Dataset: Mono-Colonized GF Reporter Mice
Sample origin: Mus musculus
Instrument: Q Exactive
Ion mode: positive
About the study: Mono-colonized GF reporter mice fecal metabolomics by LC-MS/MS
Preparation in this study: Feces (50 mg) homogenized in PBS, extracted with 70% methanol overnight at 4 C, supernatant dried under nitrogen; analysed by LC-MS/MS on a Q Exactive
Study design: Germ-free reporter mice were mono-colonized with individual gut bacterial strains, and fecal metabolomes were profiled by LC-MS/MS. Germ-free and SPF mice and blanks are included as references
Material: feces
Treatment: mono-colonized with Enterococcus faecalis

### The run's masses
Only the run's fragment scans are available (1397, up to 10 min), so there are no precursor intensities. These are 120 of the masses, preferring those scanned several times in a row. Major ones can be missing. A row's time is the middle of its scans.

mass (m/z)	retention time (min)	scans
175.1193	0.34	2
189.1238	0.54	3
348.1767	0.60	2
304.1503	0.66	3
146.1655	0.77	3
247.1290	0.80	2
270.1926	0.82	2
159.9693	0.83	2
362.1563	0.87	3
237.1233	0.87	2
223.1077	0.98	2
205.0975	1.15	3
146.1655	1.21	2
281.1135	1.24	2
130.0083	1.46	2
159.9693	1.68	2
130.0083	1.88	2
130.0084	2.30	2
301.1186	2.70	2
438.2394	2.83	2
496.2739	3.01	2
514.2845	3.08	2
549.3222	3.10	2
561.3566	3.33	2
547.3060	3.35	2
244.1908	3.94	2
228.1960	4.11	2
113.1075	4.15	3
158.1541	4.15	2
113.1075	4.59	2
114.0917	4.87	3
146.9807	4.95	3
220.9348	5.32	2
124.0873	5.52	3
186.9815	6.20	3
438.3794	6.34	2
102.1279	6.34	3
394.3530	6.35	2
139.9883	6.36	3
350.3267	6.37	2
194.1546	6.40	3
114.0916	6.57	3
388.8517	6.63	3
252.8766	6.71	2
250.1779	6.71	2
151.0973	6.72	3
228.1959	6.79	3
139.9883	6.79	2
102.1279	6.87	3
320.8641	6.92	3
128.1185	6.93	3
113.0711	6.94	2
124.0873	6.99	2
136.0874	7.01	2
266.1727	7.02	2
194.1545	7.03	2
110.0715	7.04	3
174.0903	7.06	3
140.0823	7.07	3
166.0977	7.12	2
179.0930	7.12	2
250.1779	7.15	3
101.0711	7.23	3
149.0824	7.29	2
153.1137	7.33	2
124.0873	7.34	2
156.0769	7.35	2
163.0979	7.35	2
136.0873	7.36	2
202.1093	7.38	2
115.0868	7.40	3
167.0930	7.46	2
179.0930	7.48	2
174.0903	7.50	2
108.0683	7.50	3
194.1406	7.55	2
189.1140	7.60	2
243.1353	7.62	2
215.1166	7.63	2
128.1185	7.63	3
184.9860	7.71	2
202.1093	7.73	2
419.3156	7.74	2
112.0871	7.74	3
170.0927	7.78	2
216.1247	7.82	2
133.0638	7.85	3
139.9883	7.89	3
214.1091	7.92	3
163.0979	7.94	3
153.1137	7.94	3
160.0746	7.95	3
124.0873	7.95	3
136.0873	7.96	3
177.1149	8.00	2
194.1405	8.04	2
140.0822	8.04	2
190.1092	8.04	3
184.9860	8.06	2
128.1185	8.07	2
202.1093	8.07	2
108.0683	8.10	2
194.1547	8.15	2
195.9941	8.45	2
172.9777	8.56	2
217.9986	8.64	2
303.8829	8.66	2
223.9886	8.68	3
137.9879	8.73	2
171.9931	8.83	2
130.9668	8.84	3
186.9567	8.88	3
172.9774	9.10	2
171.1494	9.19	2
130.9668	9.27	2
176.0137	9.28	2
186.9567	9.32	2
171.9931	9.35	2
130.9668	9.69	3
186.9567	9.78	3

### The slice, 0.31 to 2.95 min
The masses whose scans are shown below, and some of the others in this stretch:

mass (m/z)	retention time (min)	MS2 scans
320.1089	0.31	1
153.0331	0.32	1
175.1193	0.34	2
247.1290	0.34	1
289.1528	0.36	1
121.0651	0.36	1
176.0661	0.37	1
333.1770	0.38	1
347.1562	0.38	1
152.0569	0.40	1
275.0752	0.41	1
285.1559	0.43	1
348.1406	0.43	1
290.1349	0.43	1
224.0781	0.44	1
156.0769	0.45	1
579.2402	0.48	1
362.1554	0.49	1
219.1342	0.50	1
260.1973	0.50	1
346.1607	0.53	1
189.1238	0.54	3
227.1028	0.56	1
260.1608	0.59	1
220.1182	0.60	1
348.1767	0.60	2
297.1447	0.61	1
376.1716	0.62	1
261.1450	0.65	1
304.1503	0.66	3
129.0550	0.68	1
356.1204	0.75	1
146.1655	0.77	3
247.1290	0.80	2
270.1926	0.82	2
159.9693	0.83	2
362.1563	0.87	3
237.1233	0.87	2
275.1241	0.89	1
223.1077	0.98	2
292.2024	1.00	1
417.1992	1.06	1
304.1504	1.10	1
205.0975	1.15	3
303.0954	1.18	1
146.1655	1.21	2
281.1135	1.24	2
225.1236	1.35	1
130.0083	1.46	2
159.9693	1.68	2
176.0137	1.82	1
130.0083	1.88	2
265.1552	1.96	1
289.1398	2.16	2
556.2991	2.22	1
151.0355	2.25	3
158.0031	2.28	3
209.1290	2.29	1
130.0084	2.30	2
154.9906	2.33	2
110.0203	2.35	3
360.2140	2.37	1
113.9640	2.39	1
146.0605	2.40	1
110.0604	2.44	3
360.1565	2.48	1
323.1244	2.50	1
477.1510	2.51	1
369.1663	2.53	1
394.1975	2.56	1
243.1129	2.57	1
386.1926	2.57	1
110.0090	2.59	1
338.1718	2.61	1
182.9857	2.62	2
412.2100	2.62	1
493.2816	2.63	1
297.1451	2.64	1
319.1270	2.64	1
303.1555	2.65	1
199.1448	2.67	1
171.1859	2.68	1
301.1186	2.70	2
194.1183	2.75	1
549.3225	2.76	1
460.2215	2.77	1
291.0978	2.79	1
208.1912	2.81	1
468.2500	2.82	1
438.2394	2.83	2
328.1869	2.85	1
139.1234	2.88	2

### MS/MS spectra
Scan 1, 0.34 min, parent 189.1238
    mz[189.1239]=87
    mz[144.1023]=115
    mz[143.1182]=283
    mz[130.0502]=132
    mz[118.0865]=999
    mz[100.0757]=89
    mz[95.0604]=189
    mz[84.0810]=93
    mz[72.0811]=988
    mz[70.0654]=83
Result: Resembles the [M+H]+ spectrum of Gly-Val (CC(C)C(NC(=O)CN)C(=O)O, m/z 175.1077); the precursor differs by +CH2. 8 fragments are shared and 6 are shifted. Likely C8H16N2O3, observed as [M+H]+. Treat the relationship as a lead only.
Annotated peaks:
  70.0654 C4H8N+
  72.0811 C4H10N+
  84.0810 C5H10N+
  118.0865 C5H12NO2+ (C3H5NO lost)
  143.1182 C7H15N2O+ (CH2O2 lost)
  144.1023 C7H14NO2+ (CH3NO lost)
  189.1239 C8H17N2O3+ precursor

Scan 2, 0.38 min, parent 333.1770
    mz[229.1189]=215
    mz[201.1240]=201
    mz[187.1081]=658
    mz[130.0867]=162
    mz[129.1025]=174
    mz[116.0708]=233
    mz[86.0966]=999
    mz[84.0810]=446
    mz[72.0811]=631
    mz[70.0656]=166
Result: Tentative composition C13H25N4O6+.
Annotated peaks:
  70.0656 C4H8N+
  72.0811 C4H10N+
  84.0810 C5H10N+
  86.0966 C5H12N+
  116.0708 C5H10NO2+
  129.1025 C6H13N2O+
  130.0867 C6H12NO2+
  187.1081 C8H15N2O3+
  201.1240 C9H17N2O3+
  229.1189 C10H17N2O4+

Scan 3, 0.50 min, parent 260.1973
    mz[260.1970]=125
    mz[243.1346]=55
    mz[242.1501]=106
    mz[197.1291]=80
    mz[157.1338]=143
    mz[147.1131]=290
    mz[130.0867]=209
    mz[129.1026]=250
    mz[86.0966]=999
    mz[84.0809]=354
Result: C12H26N3O3+; most likely C12H25N3O3 as [M+H]+. No structure assigned.
Annotated peaks:
  84.0809 C5H10N+
  86.0966 C5H12N+
  129.1026 C6H13N2O+
  130.0867 C6H12NO2+
  147.1131 C6H15N2O2+
  157.1338 C8H17N2O+
  197.1291 C10H17N2O2+
  260.1970 C12H26N3O3+ precursor
Structure candidates for C12H25N3O3 [M+H]+, most likely first:
  leucyllysine, CC(C)CC(N)C(=O)NC(CCCCN)C(=O)O, p=0.13
  isoleucyl-lysine, CCC(C)C(N)C(=O)NC(CCCCN)C(=O)O, p=0.04
  not listed, p=0.83

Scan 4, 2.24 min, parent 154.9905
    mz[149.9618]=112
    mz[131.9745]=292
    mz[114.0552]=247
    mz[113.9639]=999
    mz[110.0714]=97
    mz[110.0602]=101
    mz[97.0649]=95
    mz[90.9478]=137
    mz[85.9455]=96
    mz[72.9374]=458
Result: Probably not a sample metabolite as such: iron adduct ion, FeC4H7N2O+.

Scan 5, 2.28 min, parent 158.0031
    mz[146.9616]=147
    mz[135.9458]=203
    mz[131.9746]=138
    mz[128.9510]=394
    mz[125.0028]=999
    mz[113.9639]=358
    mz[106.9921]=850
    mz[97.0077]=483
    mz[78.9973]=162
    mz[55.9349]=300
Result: Probably not a sample metabolite as such: iron adduct ion, FeC5H10O2+. A better scan would help confirm this.

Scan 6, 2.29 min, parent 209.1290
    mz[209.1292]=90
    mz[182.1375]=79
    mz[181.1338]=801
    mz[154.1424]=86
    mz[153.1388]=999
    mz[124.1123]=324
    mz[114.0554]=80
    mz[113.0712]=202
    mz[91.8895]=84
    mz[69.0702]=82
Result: Tentative composition C11H17N2O2+.
Annotated peaks:
  69.0702 C5H9+
  113.0712 C5H9N2O+ (C6H8O lost)
  114.0554 C5H8NO2+ (C6H9N lost)
  124.1123 C8H14N+ (C3H3NO2 lost)
  153.1388 C9H17N2+ (C2O2 lost)
  181.1338 C10H17N2O+ (CO lost)
  209.1292 C11H17N2O2+ precursor

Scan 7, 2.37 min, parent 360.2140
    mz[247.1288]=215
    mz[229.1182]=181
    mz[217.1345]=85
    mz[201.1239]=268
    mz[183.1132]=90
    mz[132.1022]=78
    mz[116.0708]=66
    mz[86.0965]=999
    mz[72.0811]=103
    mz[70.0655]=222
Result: C16H30N3O6+; most likely C16H29N3O6 as [M+H]+. No structure assigned.
Annotated peaks:
  70.0655 C4H8N+
  72.0811 C4H10N+
  86.0965 C5H12N+
  116.0708 C5H10NO2+
  132.1022 C6H14NO2+
  183.1132 C9H15N2O2+
  201.1239 C9H17N2O3+
  217.1345 C13H17N2O+
  229.1182 C10H17N2O4+
  247.1288 C10H19N2O5+
Structure candidates for C16H29N3O6 [M+H]+, most likely first:
  Ile-Asp-Ile, CCC(C)C(N)C(=O)NC(CC(=O)O)C(=O)NC(C(=O)O)C(C)CC, p=0.13
  Leu-Asp-Ile, CCC(C)C(NC(=O)C(CC(=O)O)NC(=O)C(N)CC(C)C)C(=O)O, p=0.08
  Ile-Asp-Leu, CCC(C)C(N)C(=O)NC(CC(=O)O)C(=O)NC(CC(C)C)C(=O)O, p=0.06
  Leu-Asp-Leu, CC(C)CC(N)C(=O)NC(CC(=O)O)C(=O)NC(CC(C)C)C(=O)O, p=0.06
  not listed, p=0.67

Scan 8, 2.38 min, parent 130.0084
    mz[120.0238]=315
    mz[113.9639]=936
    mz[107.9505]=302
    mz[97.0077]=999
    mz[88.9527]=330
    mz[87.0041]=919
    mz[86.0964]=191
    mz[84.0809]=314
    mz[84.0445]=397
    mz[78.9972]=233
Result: No confident match or formula.

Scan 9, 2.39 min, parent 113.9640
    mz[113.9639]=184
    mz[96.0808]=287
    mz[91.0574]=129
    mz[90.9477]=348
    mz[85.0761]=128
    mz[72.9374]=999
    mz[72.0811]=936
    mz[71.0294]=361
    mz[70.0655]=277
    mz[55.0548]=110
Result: No annotation.

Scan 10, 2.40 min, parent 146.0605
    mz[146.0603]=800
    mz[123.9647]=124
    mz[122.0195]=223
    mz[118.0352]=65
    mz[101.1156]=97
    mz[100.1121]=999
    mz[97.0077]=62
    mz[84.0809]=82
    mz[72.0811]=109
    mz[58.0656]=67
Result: The ion is C9H8NO+. A better scan would help confirm this. Much of the strong signal is not assigned to this ion.

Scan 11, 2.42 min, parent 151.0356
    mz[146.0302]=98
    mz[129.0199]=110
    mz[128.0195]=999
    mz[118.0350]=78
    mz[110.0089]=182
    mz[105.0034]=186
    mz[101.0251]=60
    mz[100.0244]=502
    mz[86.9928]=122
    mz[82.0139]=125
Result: Probably not a sample metabolite as such: magnesium adduct ion, MgC5H7N2O2+.

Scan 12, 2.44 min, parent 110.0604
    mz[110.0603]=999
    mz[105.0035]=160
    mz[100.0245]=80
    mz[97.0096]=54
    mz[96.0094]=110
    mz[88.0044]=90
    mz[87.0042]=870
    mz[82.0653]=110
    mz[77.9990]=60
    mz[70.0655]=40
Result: The ion is C6H8NO+. A better scan would help confirm this. Much of the strong signal is not assigned to this ion.

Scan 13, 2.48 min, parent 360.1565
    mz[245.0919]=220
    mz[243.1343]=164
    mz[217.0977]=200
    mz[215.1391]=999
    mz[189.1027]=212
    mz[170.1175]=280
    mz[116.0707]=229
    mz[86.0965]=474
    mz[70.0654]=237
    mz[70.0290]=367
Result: Tentative composition C18H22N3O5+. Another ion of the same compound would help confirm this.
Annotated peaks:
  70.0290 C3H4NO+
  70.0654 C4H8N+
  86.0965 C5H12N+
  116.0707 C5H10NO2+
  170.1175 C9H16NO2+
  189.1027 C11H13N2O+
  217.0977 C12H13N2O2+
  245.0919 C13H13N2O3+

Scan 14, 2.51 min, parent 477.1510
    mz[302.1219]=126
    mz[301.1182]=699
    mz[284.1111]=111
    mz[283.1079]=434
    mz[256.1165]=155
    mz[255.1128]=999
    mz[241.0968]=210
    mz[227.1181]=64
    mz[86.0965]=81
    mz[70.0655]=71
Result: C22H25N2O10+; most likely C22H24N2O10 as [M+H]+. No structure assigned.
Annotated peaks:
  70.0655 C4H8N+
  86.0965 C5H12N+
  227.1181 C14H15N2O+
  241.0968 C14H13N2O2+
  255.1128 C15H15N2O2+
  283.1079 C16H15N2O3+
  301.1182 C16H17N2O4+

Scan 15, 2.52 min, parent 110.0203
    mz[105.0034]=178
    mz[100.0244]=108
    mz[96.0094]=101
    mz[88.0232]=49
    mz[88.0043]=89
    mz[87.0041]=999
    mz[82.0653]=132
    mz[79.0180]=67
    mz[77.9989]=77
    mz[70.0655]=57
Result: Likely inorganic or metal-containing ion.

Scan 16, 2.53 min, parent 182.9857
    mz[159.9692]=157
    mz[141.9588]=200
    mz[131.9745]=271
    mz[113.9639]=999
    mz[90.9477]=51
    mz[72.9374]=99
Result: Likely inorganic or metal-containing ion.

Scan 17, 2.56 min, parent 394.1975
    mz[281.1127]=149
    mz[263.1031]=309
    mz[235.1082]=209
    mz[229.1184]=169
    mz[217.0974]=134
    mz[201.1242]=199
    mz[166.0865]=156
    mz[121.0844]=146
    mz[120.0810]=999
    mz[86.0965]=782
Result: Tentatively Leu-Asp-Phe, CC(C)CC(N)C(=O)NC(CC(=O)O)C(=O)NC(Cc1ccccc1)C(=O)O or a related isomer (C19H27N3O6, [M+H]+).
Annotated peaks:
  86.0965 C5H12N+
  120.0810 C8H10N+
  166.0865 C9H12NO2+
  201.1242 C9H17N2O3+
  217.0974 C12H13N2O2+
  229.1184 C10H17N2O4+
  235.1082 C12H15N2O3+
  263.1031 C13H15N2O4+
  281.1127 C13H17N2O5+

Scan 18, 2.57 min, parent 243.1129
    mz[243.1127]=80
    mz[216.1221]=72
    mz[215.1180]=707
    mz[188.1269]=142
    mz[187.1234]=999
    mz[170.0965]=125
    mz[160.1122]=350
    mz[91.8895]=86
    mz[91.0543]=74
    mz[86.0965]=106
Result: The ion is C14H15N2O2+.
Annotated peaks:
  91.0543 C7H7+
  160.1122 C11H14N+ (C3HNO2 lost)
  170.0965 C12H12N+ (C2H3NO2 lost)
  187.1234 C12H15N2+ (C2O2 lost)
  215.1180 C13H15N2O+ (CO lost)
  243.1127 C14H15N2O2+ precursor

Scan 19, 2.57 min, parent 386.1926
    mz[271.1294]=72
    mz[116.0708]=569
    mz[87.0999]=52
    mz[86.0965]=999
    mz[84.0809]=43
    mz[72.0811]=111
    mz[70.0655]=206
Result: C17H28N3O7+; most likely C17H27N3O7 as [M+H]+. No structure assigned. Class: Carboxylic acids and derivatives.
Annotated peaks:
  70.0655 C4H8N+
  72.0811 C4H10N+
  84.0809 C5H10N+
  86.0965 C5H12N+
  116.0708 C5H10NO2+
  271.1294 C12H19N2O5+

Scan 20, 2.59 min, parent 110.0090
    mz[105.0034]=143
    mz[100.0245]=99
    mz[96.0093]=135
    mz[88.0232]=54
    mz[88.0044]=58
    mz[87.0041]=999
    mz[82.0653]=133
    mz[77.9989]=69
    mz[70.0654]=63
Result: Probably not a sample metabolite as such: magnesium adduct ion, MgC3H4NO2+.

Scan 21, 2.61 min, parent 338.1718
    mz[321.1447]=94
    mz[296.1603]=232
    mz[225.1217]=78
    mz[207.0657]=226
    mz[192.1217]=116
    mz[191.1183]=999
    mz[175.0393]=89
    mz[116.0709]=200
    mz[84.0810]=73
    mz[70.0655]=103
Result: The ion is C16H24N3O5+. A better scan would help confirm this.
Annotated peaks:
  70.0655 C4H8N+
  84.0810 C5H10N+
  116.0709 C5H10NO2+
  175.0393 C10H7O3+
  191.1183 C11H15N2O+
  207.0657 C11H11O4+
  296.1603 C14H22N3O4+ (C2H2O lost)
  321.1447 C16H21N2O5+ (NH3 lost)

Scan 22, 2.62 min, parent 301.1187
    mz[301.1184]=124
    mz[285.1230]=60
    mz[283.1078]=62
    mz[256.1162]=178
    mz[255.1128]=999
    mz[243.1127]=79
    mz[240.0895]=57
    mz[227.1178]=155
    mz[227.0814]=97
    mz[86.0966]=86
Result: The ion is C16H17N2O4+.
Annotated peaks:
  227.0814 C13H11N2O2+ (C3H6O2 lost)
  227.1178 C14H15N2O+ (C2H2O3 lost)
  243.1127 C14H15N2O2+ (C2H2O2 lost)
  255.1128 C15H15N2O2+ (CH2O2 lost)
  283.1078 C16H15N2O3+ (H2O lost)
  301.1184 C16H17N2O4+ precursor

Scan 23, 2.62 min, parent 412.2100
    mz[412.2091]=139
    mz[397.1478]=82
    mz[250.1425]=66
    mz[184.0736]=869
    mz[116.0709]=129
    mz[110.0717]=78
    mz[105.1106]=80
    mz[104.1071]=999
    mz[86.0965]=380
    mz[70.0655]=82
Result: C17H35NO8P+; most likely C17H34NO8P as [M+H]+. No structure assigned.
Annotated peaks:
  70.0655 C4H8N+
  86.0965 C5H12N+
  104.1071 C5H14NO+
  116.0709 C5H10NO2+
  184.0736 C5H15NO4P+
  412.2091 C17H35NO8P+ precursor

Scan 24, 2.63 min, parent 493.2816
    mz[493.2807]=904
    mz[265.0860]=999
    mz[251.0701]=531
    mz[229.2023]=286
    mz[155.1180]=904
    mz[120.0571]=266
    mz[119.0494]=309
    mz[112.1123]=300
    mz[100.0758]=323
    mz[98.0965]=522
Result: Tentatively O=C1C2c3cc(ccc3OC2c2ccc(O)cc2)C2CC(O)=NCCCN1CCCCNCCCN2 or a related isomer (C28H36N4O4, [M+H]+).
Annotated peaks:
  98.0965 C6H12N+
  100.0758 C5H10NO+
  112.1123 C7H14N+
  119.0494 C8H7O+
  120.0571 C8H8O+•
  155.1180 C8H15N2O+
  229.2023 C11H25N4O+
  251.0701 C16H11O3+
  265.0860 C17H13O3+
  493.2807 C28H37N4O4+ precursor
Structure candidates for C28H36N4O4 [M+H]+, most likely first:
  O=C1C2c3cc(ccc3OC2c2ccc(O)cc2)C2CC(O)=NCCCN1CCCCNCCCN2, p=0.35
  O=C1CC2NCCCNCCCCN(CCCN1)C(=O)C=Cc1ccc(O)c(c1)Oc1ccc2cc1, p=0.12
  O=C1CC2NCCCNCCCCN(CCCN1)C(=O)C1c3c(cccc32)OC1c1ccc(O)cc1, p=0.11
  O=C1CC2NCCCCNCCCN(CCCN1)C(=O)C1c3cc2ccc3OC1c1ccc(O)cc1, p=0.06
  not listed, p=0.36

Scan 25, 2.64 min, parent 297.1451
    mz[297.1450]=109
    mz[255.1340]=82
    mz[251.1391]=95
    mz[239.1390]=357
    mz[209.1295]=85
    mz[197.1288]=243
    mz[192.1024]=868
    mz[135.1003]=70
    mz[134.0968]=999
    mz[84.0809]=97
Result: C14H21N2O5+; most likely C14H20N2O5 as [M+H]+. No structure assigned.
Annotated peaks:
  84.0809 C5H10N+
  134.0968 C9H12N+
  192.1024 C11H14NO2+
  197.1288 C10H17N2O2+
  209.1295 C11H17N2O2+ (C3H4O3 lost)
  239.1390 C12H19N2O3+ (C2H2O2 lost)
  251.1391 C13H19N2O3+ (CH2O2 lost)
  255.1340 C12H19N2O4+ (C2H2O lost)
  297.1450 C14H21N2O5+ precursor
Structure candidates for C14H20N2O5 [M+H]+, most likely first:
  CC(=O)NC(CCCCn1cccc1C(=O)CO)C(=O)O (in silico), p=0.11
  CC(=O)NC(CCCCn1c(C=O)ccc1CO)C(=O)O (in silico), p=0.03
  not listed, p=0.86

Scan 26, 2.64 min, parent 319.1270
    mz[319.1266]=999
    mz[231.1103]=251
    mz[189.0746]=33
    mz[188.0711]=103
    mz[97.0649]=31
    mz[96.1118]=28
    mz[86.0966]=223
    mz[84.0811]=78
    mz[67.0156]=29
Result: Appears at about the same time as scan 25, and together they fit one molecule, C14H20N2O5, as [M+H]+ there and [M+Na]+ here. That would make the ion C14H20N2NaO5+.
Annotated peaks:
  67.0156 C2H4NaO+
  84.0811 C5H10N+
  86.0966 C5H12N+
  97.0649 C6H9O+
  188.0711 C11H10NO2+
  231.1103 C11H16N2NaO2+ (C3H4O3 lost)
  319.1266 C14H20N2NaO5+ precursor

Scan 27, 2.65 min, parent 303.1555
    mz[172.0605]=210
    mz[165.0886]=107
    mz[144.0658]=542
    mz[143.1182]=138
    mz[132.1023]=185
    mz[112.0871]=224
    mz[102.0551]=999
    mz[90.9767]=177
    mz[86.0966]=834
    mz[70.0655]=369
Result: C13H23N2O6+; most likely C13H22N2O6 as [M+H]+. No structure assigned.
Annotated peaks:
  70.0655 C4H8N+
  86.0966 C5H12N+
  102.0551 C4H8NO2+
  132.1023 C6H14NO2+
  143.1182 C7H15N2O+
  144.0658 C6H10NO3+
  172.0605 C7H10NO4+

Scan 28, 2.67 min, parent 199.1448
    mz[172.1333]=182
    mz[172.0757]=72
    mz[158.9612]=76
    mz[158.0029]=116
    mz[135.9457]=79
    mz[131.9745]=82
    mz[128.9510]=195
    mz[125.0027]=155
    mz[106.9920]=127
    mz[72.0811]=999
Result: Tentative composition C10H19N2O2+.
Annotated peaks:
  72.0811 C4H10N+
  172.1333 C9H18NO2+ (HCN lost)

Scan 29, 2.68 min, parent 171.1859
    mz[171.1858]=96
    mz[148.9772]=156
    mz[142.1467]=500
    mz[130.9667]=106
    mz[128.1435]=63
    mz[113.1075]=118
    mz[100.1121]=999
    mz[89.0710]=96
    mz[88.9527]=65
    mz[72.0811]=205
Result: C10H23N2+; most likely C10H22N2 as [M+H]+. No structure assigned.
Annotated peaks:
  72.0811 C4H10N+ (C6H13N lost)
  100.1121 C6H14N+ (C4H9N lost)
  113.1075 C6H13N2+ (C4H10 lost)
  128.1435 C8H18N+ (C2H5N lost)
  171.1858 C10H23N2+ precursor
Structure candidates for C10H22N2 [M+H]+, most likely first:
  N,N,N',N'-tetraethylethene-1,2-diamine, CCN(C=CN(CC)CC)CC, p=0.17
  not listed, p=0.83

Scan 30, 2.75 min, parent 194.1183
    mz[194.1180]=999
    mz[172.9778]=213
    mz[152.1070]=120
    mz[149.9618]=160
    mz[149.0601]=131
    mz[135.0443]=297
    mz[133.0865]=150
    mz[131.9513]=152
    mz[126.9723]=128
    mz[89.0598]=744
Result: C11H16NO2+; most likely C11H15NO2 as [M+H]+. No structure assigned. A better scan would help confirm this.
Annotated peaks:
  135.0443 C8H7O2+ (C3H9N lost)
  149.0601 C9H9O2+ (C2H7N lost)
  152.1070 C9H14NO+ (C2H2O lost)
  194.1180 C11H16NO2+ precursor

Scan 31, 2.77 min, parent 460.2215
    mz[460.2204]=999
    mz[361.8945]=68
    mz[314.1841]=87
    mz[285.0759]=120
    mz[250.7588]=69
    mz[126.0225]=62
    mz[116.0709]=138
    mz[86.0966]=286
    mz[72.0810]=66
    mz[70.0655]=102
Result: Tentatively Dicoumaroyl Spermidine, O=C(C=Cc1ccc(O)cc1)NCCCCNCCCNC(=O)C=Cc1ccc(O)cc1 or a related isomer (C25H31N3O4, [M+Na]+). Another ion of the same compound would help confirm this.
Annotated peaks:
  70.0655 C4H8N+
  72.0810 C4H10N+
  86.0966 C5H12N+
  116.0709 C5H10NO2+
  314.1841 C16H25N3NaO2+
  460.2204 C25H31N3NaO4+ precursor

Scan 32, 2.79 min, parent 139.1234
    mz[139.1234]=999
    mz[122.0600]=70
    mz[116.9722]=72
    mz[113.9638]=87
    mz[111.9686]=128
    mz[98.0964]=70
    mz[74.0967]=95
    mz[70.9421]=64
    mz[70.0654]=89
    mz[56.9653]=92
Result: Tentative composition C8H15N2+. This spectrum alone may not be enough to confirm it.

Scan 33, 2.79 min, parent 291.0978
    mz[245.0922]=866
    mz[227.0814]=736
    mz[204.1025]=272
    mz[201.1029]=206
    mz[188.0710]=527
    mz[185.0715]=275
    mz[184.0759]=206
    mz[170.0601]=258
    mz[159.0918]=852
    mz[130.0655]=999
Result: [M+H]+ of C14H14N2O5; best candidate, uncertain: Malonyltryptophan, O=C(O)CC(=O)NC(Cc1c[nH]c2ccccc12)C(=O)O. Class: Carboxylic acids and derivatives.
Annotated peaks:
  130.0655 C9H8N+
  159.0918 C10H11N2+
  170.0601 C11H8NO+
  184.0759 C12H10NO+
  185.0715 C11H9N2O+
  188.0710 C11H10NO2+
  201.1029 C12H13N2O+ (C2H2O4 lost)
  204.1025 C12H14NO2+ (C2HNO3 lost)
  227.0814 C13H11N2O2+ (CH2O2 + H2O lost)
  245.0922 C13H13N2O3+ (CH2O2 lost)
Structure candidates for C14H14N2O5 [M+H]+, most likely first:
  Malonyltryptophan, O=C(O)CC(=O)NC(Cc1c[nH]c2ccccc12)C(=O)O, p=0.66
  not listed, p=0.34

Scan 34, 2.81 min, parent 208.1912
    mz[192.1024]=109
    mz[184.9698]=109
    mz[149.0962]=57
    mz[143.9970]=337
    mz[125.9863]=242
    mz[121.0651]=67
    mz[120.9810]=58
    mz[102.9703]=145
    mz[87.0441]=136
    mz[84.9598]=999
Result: Tentative composition C10H26NO3+. A better scan would help confirm this. Much of the strong signal is not assigned to this ion.

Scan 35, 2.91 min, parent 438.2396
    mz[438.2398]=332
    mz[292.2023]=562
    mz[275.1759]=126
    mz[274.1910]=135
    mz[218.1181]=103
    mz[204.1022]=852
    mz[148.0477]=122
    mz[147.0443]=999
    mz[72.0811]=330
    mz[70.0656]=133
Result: Comes out with scan 31, and together they fit one molecule, C25H31N3O4, as [M+Na]+ there and [M+H]+ here. C25H31N3O4, [M+H]+: Dicoumaroyl Spermidine or an isomer (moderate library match). O=C(C=Cc1ccc(O)cc1)NCCCCNCCCNC(=O)C=Cc1ccc(O)cc1.
Annotated peaks:
  72.0811 C4H10N+
  147.0443 C9H7O2+
  204.1022 C12H14NO2+
  274.1910 C16H24N3O+
  275.1759 C16H23N2O2+
  292.2023 C16H26N3O2+
  438.2398 C25H32N3O4+ precursor

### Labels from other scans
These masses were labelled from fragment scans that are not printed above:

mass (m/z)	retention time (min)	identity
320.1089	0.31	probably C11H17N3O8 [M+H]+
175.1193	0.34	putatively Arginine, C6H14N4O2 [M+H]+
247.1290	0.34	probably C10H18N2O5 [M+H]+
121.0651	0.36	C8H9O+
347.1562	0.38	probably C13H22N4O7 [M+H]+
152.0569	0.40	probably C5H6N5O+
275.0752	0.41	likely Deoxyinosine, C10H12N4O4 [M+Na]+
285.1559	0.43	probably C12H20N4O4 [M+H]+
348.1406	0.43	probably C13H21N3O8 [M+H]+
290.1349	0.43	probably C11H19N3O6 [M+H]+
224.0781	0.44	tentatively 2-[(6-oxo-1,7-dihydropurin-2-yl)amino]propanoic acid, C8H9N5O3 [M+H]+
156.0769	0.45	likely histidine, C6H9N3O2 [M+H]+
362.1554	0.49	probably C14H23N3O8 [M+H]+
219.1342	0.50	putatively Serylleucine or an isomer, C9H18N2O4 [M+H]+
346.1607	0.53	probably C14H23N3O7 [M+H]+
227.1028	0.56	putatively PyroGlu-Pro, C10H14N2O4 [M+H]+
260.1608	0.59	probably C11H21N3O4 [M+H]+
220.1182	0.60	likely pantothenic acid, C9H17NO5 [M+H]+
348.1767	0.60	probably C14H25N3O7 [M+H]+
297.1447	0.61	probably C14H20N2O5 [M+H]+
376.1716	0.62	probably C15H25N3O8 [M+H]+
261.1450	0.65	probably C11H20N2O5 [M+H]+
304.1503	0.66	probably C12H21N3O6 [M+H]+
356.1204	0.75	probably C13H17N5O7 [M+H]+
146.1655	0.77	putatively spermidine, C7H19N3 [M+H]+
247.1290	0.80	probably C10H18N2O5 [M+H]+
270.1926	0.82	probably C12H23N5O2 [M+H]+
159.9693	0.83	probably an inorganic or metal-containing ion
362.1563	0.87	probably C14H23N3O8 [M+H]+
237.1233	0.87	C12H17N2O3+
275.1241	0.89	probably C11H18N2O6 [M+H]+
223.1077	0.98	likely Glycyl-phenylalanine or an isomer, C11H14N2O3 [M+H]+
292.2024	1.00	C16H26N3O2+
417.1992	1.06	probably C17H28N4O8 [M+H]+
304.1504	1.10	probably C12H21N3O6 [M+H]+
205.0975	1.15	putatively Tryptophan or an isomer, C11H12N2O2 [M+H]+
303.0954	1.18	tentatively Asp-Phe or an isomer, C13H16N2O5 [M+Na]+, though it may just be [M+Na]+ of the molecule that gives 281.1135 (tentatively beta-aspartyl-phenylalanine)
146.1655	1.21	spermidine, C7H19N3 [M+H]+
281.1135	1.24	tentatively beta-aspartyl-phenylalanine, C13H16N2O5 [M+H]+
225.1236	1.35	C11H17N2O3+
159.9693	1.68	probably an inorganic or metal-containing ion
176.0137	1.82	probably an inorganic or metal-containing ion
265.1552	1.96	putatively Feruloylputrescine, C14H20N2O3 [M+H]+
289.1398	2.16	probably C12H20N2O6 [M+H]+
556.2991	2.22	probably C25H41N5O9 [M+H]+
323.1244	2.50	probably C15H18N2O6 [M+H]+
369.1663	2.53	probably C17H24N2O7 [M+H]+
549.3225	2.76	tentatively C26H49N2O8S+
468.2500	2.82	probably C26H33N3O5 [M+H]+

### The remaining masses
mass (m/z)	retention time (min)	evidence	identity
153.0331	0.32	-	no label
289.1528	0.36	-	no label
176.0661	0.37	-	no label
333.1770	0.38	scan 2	tentatively C13H25N4O6+
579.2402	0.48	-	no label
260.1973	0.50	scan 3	probably C12H25N3O3 [M+H]+
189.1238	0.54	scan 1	probably C8H16N2O3 [M+H]+
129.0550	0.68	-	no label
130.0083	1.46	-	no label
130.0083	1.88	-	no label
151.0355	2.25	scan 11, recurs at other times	probably a magnesium adduct ion (perhaps background, or a peak's tail)
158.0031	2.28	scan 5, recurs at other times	probably an iron adduct ion (perhaps background, or a peak's tail)
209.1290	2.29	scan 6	tentatively C11H17N2O2+
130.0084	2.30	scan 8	no label
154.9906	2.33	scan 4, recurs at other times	probably an iron adduct ion (perhaps background, or a peak's tail)
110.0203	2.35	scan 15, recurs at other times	probably an inorganic or metal-containing ion (perhaps background, or a peak's tail)
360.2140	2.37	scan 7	probably C16H29N3O6 [M+H]+
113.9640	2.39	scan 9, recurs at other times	no label (perhaps background, or a peak's tail)
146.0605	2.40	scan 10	probably C9H8NO+ (the spectrum may be mixed)
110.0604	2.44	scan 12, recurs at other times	probably C6H8NO+ (the spectrum may be mixed) (perhaps background, or a peak's tail)
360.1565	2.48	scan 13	tentatively C18H22N3O5+
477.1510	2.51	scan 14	probably C22H24N2O10 [M+H]+
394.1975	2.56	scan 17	tentatively Leu-Asp-Phe or an isomer, C19H27N3O6 [M+H]+
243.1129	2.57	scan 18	C14H15N2O2+
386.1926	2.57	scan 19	probably C17H27N3O7 [M+H]+
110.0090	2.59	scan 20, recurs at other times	probably a magnesium adduct ion (perhaps background, or a peak's tail)
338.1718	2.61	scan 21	probably C16H24N3O5+
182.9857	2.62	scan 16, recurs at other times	probably an inorganic or metal-containing ion (perhaps background, or a peak's tail)
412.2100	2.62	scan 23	probably C17H34NO8P [M+H]+
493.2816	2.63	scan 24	tentatively O=C1C2c3cc(ccc3OC2c2ccc(O)cc2)C2CC(O)=NCCCN1CCCCNCCCN2 or an isomer, C28H36N4O4 [M+H]+
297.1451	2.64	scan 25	probably C14H20N2O5 [M+H]+
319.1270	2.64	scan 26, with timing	probably [M+Na]+ of the molecule that gives 297.1451 (C14H20N2O5)
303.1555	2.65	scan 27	probably C13H22N2O6 [M+H]+
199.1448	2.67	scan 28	tentatively C10H19N2O2+
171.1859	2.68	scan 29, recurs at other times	probably C10H22N2 [M+H]+ (perhaps background, or a peak's tail)
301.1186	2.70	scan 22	C16H17N2O4+
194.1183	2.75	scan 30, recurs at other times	probably C11H15NO2 [M+H]+ (perhaps background, or a peak's tail)
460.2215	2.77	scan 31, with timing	probably [M+Na]+ of the molecule that gives 438.2394 (tentatively Dicoumaroyl Spermidine or an isomer)
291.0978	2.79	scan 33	tentatively Malonyltryptophan, C14H14N2O5 [M+H]+
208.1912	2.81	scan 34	tentatively C10H26NO3+ (the spectrum may be mixed)
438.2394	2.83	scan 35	tentatively Dicoumaroyl Spermidine or an isomer, C25H31N3O4 [M+H]+
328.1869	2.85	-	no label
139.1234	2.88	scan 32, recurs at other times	tentatively C8H15N2+ (perhaps background, or a peak's tail)

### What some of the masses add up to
- At 2.64 min, 2 masses probably come from one molecule, C14H20N2O5: 297.1451 [M+H]+ and 319.1270 [M+Na]+.
- At 2.83 min, 2 masses probably come from one molecule, tentatively Dicoumaroyl Spermidine or an isomer (C25H31N3O4): 438.2394 [M+H]+ and 460.2215 [M+Na]+.